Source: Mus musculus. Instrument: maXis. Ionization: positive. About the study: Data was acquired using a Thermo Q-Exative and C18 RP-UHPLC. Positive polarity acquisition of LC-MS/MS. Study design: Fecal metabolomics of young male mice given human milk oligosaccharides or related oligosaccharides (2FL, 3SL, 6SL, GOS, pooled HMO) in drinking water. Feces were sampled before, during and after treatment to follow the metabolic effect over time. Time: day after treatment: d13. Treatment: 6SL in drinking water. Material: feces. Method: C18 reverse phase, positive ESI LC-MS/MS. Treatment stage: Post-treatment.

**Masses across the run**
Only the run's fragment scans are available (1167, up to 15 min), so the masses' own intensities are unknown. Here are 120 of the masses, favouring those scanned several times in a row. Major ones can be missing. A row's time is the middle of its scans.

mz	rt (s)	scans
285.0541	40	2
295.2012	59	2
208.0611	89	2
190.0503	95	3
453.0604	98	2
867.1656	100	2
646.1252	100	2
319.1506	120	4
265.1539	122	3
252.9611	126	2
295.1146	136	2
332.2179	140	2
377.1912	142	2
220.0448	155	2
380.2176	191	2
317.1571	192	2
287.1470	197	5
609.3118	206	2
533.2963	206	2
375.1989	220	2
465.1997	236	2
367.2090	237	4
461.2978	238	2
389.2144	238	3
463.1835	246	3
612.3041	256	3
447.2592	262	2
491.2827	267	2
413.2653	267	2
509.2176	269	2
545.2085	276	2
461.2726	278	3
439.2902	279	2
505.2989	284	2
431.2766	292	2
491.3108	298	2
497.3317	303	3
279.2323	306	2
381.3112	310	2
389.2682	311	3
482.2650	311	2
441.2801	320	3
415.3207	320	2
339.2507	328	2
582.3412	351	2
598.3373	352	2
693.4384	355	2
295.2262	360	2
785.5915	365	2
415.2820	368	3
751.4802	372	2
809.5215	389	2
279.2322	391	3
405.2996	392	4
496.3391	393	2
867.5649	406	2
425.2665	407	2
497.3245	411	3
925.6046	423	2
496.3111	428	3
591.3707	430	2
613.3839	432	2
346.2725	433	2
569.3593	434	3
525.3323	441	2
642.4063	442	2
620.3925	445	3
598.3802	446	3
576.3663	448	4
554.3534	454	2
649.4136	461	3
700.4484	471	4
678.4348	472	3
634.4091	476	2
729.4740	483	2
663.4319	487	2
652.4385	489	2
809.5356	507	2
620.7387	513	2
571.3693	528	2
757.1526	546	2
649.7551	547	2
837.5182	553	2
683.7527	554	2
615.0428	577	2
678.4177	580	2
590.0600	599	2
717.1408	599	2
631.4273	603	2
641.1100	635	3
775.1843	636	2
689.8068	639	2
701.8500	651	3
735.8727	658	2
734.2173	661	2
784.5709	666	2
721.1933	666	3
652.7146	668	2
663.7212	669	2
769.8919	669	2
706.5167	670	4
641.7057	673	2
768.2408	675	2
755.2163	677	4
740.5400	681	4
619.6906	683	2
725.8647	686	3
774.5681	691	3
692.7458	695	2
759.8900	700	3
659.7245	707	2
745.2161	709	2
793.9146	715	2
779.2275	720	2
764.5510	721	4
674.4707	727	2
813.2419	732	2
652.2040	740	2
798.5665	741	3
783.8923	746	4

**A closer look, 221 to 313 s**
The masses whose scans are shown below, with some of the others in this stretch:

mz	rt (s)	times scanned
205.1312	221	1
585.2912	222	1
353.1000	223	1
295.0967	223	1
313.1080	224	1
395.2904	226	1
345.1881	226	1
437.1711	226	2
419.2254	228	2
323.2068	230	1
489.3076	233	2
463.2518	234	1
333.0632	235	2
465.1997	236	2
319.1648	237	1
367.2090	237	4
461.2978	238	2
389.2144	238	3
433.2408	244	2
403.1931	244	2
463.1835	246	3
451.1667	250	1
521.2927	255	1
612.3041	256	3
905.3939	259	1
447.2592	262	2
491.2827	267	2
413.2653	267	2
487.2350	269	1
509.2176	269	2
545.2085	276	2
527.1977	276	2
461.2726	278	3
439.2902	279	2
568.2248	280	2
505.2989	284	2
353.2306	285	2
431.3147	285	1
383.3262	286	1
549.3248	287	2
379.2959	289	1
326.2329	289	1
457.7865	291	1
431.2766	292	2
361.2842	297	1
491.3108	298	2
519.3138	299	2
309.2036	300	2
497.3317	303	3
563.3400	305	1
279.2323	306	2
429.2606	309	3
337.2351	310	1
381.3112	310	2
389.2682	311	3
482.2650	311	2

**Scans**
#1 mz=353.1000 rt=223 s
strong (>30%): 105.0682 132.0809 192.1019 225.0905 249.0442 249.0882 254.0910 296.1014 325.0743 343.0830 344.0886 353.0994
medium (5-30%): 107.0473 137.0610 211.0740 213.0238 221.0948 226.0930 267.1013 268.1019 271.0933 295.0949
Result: Tentative composition C18H18NaO6+. This scan alone may not settle the call.

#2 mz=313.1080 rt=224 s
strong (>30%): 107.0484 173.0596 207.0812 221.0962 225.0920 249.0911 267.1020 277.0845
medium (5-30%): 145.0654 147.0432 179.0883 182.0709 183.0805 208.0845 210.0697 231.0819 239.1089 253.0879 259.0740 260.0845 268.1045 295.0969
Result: Ion C18H17O5+, likely [M+H]+ of C18H16O5; structure open. Confidence 0.88.
Fragment ions: m/z 295.0969 C18H15O4+ loss of H2O; m/z 277.0845 C18H13O3+ loss of 2 H2O; m/z 267.1020 C17H15O3+ loss of CH2O2; m/z 259.0740 C18H11O2+ loss of 3 H2O; m/z 249.0911 C17H13O2+ loss of CH2O2 + H2O; m/z 225.0920 C15H13O2+ loss of C3H4O3; m/z 221.0962 C16H13O+ loss of C2H4O4; m/z 207.0812 C15H11O+; m/z 183.0805 C13H11O+; m/z 173.0596 C11H9O2+; m/z 147.0432 C9H7O2+; m/z 145.0654 C10H9O+; m/z 107.0484 C7H7O+

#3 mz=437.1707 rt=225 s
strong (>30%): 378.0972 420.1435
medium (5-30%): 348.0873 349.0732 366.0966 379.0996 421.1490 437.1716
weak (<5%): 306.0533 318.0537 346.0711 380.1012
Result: Neutral losses: NH3 to 420.1435, C3H9N to 378.0972. Tentative formulas, best first: C24H25N2O6+ 0.82. Assuming C24H25N2O6+: fragments: 420.1435 C24H22NO6+, 378.0972 C21H16NO6+, 366.0966 C20H16NO6+, 348.0873 C20H14NO5+. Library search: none.

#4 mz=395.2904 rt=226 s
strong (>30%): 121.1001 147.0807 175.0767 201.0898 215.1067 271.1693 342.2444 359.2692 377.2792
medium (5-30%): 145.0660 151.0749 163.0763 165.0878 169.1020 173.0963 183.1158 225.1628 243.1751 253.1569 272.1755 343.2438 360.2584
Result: Ion C22H39N2O4+, likely [M+H]+ of C22H38N2O4; structure open. Confidence 0.79.
Fragment ions: m/z 377.2792 C22H37N2O3+ loss of H2O; m/z 359.2692 C22H35N2O2+ loss of 2 H2O; m/z 342.2444 C22H32NO2+ loss of 2 H2O + NH3; m/z 215.1067 C14H15O2+; m/z 201.0898 C13H13O2+; m/z 183.1158 C14H15+; m/z 173.0963 C12H13O+; m/z 165.0878 C5H13N2O4+; m/z 151.0749 C9H11O2+; m/z 147.0807 C10H11O+; m/z 121.1001 C9H13+
Chance of each structure for C22H38N2O4 [M+H]+: CCCCCC(O)C=CC1C(O)CC(=O)C1CC=CCC(=O)NCCCCN (in silico) (10%); none of these (90%)

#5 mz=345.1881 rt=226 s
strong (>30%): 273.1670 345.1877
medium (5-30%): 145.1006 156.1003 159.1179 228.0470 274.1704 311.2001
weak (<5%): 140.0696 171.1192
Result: Ion C15H30NaO7+, likely [M+Na]+ of C15H30O7; structure open. This scan alone may not settle the call. Confidence 0.90.
Fragment ions: m/z 345.1877 precursor; m/z 273.1670 C12H26NaO5+ loss of C3H4O2; m/z 145.1006 C11H13+
Chance of each structure for C15H30O7 [M+Na]+: CC(O)COC(C)COC(C)COC(C)COCCC(=O)O (18%); CC(O)COC(C)COC(C)COC(C)COC(C)C(=O)O (in silico) (10%); CCCCOCCOCCOCCOCCOCCC(=O)O (6%); none of these (66%)

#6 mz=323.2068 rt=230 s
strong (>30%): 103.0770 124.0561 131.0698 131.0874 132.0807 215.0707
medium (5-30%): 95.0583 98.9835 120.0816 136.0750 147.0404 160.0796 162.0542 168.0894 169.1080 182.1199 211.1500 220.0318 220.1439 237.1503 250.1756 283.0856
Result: Elutes with scan 5, and the two masses fit one molecule, C15H30O7, as [M+Na]+ there and [M+H]+ here. Without that clue: Small ions: 132.0807 C9H10N+, 120.0816 C8H10N+. Formula: undetermined. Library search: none.

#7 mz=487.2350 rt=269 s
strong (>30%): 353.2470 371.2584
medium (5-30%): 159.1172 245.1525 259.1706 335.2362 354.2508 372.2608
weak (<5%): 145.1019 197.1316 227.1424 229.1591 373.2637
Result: Tentative composition C24H39O8S+. This scan alone may not settle the call.

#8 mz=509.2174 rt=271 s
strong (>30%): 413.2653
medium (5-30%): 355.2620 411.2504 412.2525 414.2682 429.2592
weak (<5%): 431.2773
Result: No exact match. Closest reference: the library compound, CC(CCC(=O)O)C1CCC2C3C(O)CC4CC(OS(=O)(=O)O)CCC4(C)C3CC(O)C12C ([M+Na]+ 511.2336), shifted by -2.0157 (-H2). Likely C24H38O8S, observed as [M+Na]+. Likely change: two fewer hydrogens (one more ring or double bond). The formula is firmer than the structure.
Fragment ions: m/z 429.2592 C24H38NaO5+ loss of SO3; m/z 413.2653 C24H38NaO4+ loss of O4S; m/z 411.2504 C24H36NaO4+ loss of H2O4S; m/z 355.2620 C22H36NaO2+

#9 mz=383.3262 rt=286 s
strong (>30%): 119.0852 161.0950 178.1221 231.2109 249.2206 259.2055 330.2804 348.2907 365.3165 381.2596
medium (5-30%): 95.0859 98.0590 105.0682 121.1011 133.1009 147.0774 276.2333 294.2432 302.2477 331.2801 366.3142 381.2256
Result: Tentative composition C22H43N2O3+. Confidence 0.56.
Fragment ions: m/z 365.3165 C22H41N2O2+ loss of H2O; m/z 348.2907 C22H38NO2+ loss of H2O + NH3; m/z 330.2804 C22H36NO+ loss of 2 H2O + NH3; m/z 302.2477 C20H32NO+; m/z 294.2432 C18H32NO2+ loss of C4H11NO; m/z 249.2206 C17H29O+; m/z 178.1221 C11H16NO+; m/z 161.0950 C11H13O+; m/z 133.1009 C10H13+; m/z 121.1011 C9H13+; m/z 119.0852 C9H11+; m/z 98.0590 C5H8NO+; m/z 95.0859 C7H11+

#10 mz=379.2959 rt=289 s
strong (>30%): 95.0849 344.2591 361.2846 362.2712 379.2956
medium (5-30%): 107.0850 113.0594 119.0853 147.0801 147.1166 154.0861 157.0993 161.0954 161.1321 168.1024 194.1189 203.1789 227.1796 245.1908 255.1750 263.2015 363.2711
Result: Composition C22H39N2O3+; not identified further. Confidence 0.94.
Fragment ions: m/z 379.2956 precursor; m/z 361.2846 C22H37N2O2+ loss of H2O; m/z 344.2591 C22H34NO2+ loss of H2O + NH3; m/z 263.2015 C17H27O2+; m/z 245.1908 C17H25O+; m/z 203.1789 C15H23+; m/z 168.1024 C9H14NO2+; m/z 161.1321 C12H17+; m/z 161.0954 C11H13O+; m/z 154.0861 C8H12NO2+; m/z 147.1166 C11H15+; m/z 147.0801 C10H11O+; m/z 119.0853 C9H11+; m/z 113.0594 C6H9O2+; m/z 107.0850 C8H11+; m/z 95.0849 C7H11+

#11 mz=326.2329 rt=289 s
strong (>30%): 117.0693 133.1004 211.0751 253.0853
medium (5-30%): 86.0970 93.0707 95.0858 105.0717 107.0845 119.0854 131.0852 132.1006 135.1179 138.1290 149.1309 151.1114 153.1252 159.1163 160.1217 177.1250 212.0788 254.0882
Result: Composition C18H32NO4+; not identified further. This scan alone may not settle the call. Some main peaks are unassigned, so the spectrum may be mixed.

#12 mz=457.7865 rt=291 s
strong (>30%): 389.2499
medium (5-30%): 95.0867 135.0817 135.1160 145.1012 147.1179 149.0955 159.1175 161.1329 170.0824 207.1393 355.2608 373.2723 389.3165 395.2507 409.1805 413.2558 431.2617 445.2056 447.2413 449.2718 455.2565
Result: Small ions: 161.1329 C12H17+, 159.1175 C12H15+, 145.1012 C11H13+, 135.1160 C10H15+. Formula: undetermined. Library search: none.

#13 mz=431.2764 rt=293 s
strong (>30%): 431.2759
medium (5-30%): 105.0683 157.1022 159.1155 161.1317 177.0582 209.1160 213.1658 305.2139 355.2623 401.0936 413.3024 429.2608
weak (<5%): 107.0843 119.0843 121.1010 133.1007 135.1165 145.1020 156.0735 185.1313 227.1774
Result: Tentative composition C24H40NaO5+.

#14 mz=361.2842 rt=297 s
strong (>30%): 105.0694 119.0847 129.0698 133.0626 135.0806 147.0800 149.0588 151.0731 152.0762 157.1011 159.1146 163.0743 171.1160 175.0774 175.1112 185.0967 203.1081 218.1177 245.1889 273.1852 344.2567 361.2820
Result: Tentative composition C22H37N2O2+. Confidence 0.69.
Fragment ions: m/z 361.2820 precursor; m/z 344.2567 C22H34NO2+ loss of NH3; m/z 273.1852 C18H25O2+ loss of C4H12N2; m/z 245.1889 C17H25O+; m/z 218.1177 C13H16NO2+; m/z 185.0967 C13H13O+; m/z 175.1112 C12H15O+; m/z 171.1160 C13H15+; m/z 163.0743 C10H11O2+; m/z 157.1011 C12H13+; m/z 149.0588 C9H9O2+; m/z 147.0800 C10H11O+; m/z 135.0806 C9H11O+; m/z 129.0698 C10H9+; m/z 119.0847 C9H11+; m/z 105.0694 C8H9+

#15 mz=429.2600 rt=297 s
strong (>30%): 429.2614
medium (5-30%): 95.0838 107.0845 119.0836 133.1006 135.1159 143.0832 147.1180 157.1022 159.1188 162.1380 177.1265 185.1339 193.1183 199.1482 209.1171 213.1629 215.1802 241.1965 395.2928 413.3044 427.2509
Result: Composition C24H38NaO5+; not identified further. This scan alone may not settle the call.

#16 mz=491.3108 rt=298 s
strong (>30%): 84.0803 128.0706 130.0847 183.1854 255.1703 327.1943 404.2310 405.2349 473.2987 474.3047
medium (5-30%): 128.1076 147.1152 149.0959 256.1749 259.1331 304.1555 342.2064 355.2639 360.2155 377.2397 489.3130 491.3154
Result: Tentative composition C27H43N2O6+. This scan alone may not settle the call. Confidence 0.79.
Fragment ions: m/z 473.2987 C27H41N2O5+ loss of H2O; m/z 404.2310 C22H32N2O5+•; m/z 360.2155 C21H30NO4+; m/z 355.2639 C24H35O2+; m/z 342.2064 C21H28NO3+; m/z 327.1943 C21H27O3+; m/z 304.1555 C17H22NO4+; m/z 259.1331 C16H19O3+; m/z 255.1703 C13H23N2O3+; m/z 183.1854 C11H23N2+; m/z 149.0959 C10H13O+; m/z 128.1076 C7H14NO+; m/z 128.0706 C6H10NO2+; m/z 84.0803 C5H10N+

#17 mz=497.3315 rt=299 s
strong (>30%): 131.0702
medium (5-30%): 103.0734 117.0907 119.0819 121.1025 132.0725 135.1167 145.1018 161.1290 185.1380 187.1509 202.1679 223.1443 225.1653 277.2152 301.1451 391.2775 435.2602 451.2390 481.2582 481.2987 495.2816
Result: Tentative composition C24H49O10+. This ion alone may not settle the call.

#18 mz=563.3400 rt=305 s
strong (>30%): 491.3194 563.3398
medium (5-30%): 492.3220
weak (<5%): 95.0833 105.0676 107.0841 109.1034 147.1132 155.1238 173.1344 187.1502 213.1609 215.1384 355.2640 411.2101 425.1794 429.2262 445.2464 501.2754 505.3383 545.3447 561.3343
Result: Tentative composition C27H48N4NaO7+. Confidence 0.52.
Fragment ions: m/z 429.2262 C23H34NaO6+; m/z 355.2640 C24H35O2+; m/z 215.1384 C10H19N2O3+; m/z 147.1132 C6H15N2O2+

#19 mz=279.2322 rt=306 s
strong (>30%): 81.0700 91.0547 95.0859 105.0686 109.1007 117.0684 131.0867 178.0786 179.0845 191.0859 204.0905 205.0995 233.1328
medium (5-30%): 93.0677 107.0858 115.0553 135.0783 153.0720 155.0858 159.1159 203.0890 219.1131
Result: Tentative composition C18H31O2+. Some main peaks are unassigned, so the spectrum may be mixed.

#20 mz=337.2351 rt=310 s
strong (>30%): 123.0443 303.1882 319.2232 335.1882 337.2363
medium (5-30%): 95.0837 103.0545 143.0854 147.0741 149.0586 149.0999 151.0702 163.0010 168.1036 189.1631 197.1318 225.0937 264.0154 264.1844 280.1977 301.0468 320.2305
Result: Tentative composition C20H33O4+. This scan alone may not settle the call. Some main peaks are unassigned, so the spectrum may be mixed.

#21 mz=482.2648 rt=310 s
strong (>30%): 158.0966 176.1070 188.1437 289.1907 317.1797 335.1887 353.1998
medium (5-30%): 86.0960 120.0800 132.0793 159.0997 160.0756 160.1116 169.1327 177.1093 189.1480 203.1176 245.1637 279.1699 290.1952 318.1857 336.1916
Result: Small ions: 160.1116 C11H14N+, 158.0966 C11H12N+, 120.0800 C8H10N+, 86.0960 C5H12N+. Tentative formulas, best first: C27H36N3O5+ 0.27. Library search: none.

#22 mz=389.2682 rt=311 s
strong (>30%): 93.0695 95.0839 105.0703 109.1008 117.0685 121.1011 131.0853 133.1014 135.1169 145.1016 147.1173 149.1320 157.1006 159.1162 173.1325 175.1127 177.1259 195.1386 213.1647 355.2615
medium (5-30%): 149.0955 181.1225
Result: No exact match. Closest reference: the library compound, CC(CCC(=O)O)C1CCC2C3C(O)CC4CC(=O)CCC4(C)C3CCC12C ([M+H]+ 391.2843), shifted by -2.0157 (-H2). Ion C24H37O4+, neutral C24H36O4. Treat the relationship as a lead only.
Fragment ions: m/z 213.1647 C16H21+; m/z 195.1386 C12H19O2+; m/z 181.1225 C11H17O2+; m/z 173.1325 C13H17+; m/z 159.1162 C12H15+; m/z 157.1006 C12H13+; m/z 149.1320 C11H17+; m/z 147.1173 C11H15+; m/z 145.1016 C11H13+; m/z 135.1169 C10H15+; m/z 133.1014 C10H13+; m/z 131.0853 C10H11+; m/z 121.1011 C9H13+; m/z 109.1008 C8H13+; m/z 105.0703 C8H9+; m/z 93.0695 C7H9+

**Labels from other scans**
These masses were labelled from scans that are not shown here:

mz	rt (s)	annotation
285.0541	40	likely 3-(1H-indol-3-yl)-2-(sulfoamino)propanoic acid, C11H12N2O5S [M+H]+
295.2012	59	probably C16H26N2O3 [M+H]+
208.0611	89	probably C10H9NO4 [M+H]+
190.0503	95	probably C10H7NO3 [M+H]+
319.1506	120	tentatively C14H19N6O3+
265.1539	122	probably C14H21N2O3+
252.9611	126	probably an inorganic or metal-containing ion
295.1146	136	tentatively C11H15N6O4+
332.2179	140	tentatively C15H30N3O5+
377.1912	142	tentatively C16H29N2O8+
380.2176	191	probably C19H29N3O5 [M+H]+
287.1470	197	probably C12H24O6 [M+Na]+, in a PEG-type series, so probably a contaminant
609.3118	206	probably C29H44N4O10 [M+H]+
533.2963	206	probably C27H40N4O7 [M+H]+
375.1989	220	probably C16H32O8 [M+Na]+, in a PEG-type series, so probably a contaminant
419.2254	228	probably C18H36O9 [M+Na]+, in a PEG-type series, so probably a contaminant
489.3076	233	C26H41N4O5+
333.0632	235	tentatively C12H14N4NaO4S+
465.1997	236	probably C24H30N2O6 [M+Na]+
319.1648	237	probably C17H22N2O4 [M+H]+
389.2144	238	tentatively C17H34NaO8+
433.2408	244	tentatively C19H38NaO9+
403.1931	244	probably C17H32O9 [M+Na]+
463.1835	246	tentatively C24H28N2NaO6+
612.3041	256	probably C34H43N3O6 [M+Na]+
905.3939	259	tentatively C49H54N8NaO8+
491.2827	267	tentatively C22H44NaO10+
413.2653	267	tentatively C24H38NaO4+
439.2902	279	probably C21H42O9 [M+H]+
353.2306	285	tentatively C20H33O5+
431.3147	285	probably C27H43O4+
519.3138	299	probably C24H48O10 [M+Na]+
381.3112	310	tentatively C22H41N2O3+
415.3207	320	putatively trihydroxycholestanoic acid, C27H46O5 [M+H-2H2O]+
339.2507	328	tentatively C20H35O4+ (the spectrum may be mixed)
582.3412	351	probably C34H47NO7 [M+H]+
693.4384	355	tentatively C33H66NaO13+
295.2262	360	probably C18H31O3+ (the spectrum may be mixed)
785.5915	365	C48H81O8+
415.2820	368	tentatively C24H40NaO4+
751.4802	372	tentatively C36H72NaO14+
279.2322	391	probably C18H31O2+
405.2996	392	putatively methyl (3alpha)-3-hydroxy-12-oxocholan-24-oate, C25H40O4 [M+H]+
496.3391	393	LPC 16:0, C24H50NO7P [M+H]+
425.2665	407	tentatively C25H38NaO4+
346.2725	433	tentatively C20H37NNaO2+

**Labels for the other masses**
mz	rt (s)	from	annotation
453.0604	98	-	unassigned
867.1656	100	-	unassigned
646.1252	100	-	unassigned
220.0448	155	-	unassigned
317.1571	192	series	likely an ethoxylated polymer, one of a series 44.026 Da apart in neutral mass
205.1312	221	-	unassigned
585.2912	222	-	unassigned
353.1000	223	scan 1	tentatively C18H18NaO6+
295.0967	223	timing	probably [M+H-H2O]+ of the molecule that gives 313.1080 (C18H16O5)
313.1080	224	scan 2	probably C18H16O5 [M+H]+
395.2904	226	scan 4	probably C22H38N2O4 [M+H]+
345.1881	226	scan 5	probably C15H30O7 [M+Na]+
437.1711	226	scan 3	unassigned
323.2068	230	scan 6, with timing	probably [M+H]+ of the molecule that gives 345.1881 (C15H30O7)
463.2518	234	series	likely an ethoxylated polymer, one of a series 44.026 Da apart in neutral mass
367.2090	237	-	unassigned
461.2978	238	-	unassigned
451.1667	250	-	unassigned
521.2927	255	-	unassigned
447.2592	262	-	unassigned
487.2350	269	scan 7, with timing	probably [M+H]+ of the molecule that gives 509.2176 (C24H38O8S)
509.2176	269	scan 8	probably C24H38O8S [M+Na]+
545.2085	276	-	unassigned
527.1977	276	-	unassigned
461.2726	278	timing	probably [M+Na]+ of the molecule that gives 439.2902 (C21H42O9)
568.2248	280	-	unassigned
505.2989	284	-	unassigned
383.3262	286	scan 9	tentatively C22H43N2O3+
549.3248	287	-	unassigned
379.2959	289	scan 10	C22H39N2O3+
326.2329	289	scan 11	probably C18H32NO4+ (the spectrum may be mixed)
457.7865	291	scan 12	unassigned
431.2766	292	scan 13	tentatively C24H40NaO5+
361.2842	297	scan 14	tentatively C22H37N2O2+
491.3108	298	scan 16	tentatively C27H43N2O6+
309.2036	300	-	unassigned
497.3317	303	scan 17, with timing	probably [M+H]+ of the molecule that gives 519.3138 (C24H48O10)
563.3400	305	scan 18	tentatively C27H48N4NaO7+
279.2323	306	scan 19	tentatively C18H31O2+ (the spectrum may be mixed)
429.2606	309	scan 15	probably C24H38NaO5+
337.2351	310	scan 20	tentatively C20H33O4+ (the spectrum may be mixed)
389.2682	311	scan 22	probably C24H36O4 [M+H]+
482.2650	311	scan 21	unassigned
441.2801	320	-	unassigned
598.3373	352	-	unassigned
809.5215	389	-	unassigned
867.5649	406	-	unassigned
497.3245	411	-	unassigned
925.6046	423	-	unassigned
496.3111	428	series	likely an ethoxylated polymer, one of a series 44.026 Da apart in neutral mass
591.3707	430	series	likely an ethoxylated polymer, one of a series 44.026 Da apart in neutral mass
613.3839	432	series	likely an ethoxylated polymer, one of a series 44.026 Da apart in neutral mass
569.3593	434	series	likely an ethoxylated polymer, one of a series 44.026 Da apart in neutral mass
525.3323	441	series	likely an ethoxylated polymer, one of a series 44.026 Da apart in neutral mass
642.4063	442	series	likely an ethoxylated polymer, one of a series 44.026 Da apart in neutral mass
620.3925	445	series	likely an ethoxylated polymer, one of a series 44.026 Da apart in neutral mass
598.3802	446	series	likely an ethoxylated polymer, one of a series 44.026 Da apart in neutral mass
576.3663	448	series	likely an ethoxylated polymer, one of a series 44.026 Da apart in neutral mass
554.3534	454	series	likely an ethoxylated polymer, one of a series 44.026 Da apart in neutral mass
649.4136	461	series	likely an ethoxylated polymer, one of a series 44.026 Da apart in neutral mass
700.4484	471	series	likely an ethoxylated polymer, one of a series 44.026 Da apart in neutral mass
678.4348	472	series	likely an ethoxylated polymer, one of a series 44.026 Da apart in neutral mass
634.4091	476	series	likely an ethoxylated polymer, one of a series 44.026 Da apart in neutral mass
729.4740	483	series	likely an ethoxylated polymer, one of a series 44.026 Da apart in neutral mass
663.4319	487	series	likely an ethoxylated polymer, one of a series 44.026 Da apart in neutral mass
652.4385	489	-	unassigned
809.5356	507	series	likely an ethoxylated polymer, one of a series 44.026 Da apart in neutral mass
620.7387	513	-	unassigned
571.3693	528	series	likely an ethoxylated polymer, one of a series 44.026 Da apart in neutral mass
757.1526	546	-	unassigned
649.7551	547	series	likely an ethoxylated polymer, one of a series 44.026 Da apart in neutral mass
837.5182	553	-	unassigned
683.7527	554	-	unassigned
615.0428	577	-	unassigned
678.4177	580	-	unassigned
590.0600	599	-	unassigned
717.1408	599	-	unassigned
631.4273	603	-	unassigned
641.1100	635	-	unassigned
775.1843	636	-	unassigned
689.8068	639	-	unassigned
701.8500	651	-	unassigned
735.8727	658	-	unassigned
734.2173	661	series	likely an ethoxylated polymer, one of a series 44.026 Da apart in neutral mass
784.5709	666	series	likely an ethoxylated polymer, one of a series 44.026 Da apart in neutral mass
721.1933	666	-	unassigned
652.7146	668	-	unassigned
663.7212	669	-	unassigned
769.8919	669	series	likely an ethoxylated polymer, one of a series 44.026 Da apart in neutral mass
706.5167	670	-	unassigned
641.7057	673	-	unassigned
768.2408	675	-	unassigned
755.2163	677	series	likely an ethoxylated polymer, one of a series 44.026 Da apart in neutral mass
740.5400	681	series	likely an ethoxylated polymer, one of a series 44.026 Da apart in neutral mass
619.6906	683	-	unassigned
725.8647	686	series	likely an ethoxylated polymer, one of a series 44.026 Da apart in neutral mass
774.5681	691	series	likely an ethoxylated polymer, one of a series 44.026 Da apart in neutral mass
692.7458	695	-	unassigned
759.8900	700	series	likely an ethoxylated polymer, one of a series 44.026 Da apart in neutral mass
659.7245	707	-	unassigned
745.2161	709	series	likely an ethoxylated polymer, one of a series 44.026 Da apart in neutral mass
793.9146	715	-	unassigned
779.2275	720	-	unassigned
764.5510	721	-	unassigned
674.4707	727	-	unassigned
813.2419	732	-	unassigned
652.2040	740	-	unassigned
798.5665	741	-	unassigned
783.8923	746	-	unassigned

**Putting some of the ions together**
- At 224 s, 2 masses probably come from one molecule, C18H16O5: 313.1080 [M+H]+ and 295.0967 [M+H-H2O]+.
- At 226 s, 2 masses probably come from one molecule, C15H30O7: 345.1881 [M+Na]+ and 323.2068 [M+H]+.
- At 269 s, 2 masses probably come from one molecule, C24H38O8S: 509.2176 [M+Na]+ and 487.2350 [M+H]+.
- At 279 s, 2 masses probably come from one molecule, C21H42O9: 439.2902 [M+H]+ and 461.2726 [M+Na]+.
- At 299 s, 2 masses probably come from one molecule, C24H48O10: 519.3138 [M+Na]+ and 497.3317 [M+H]+.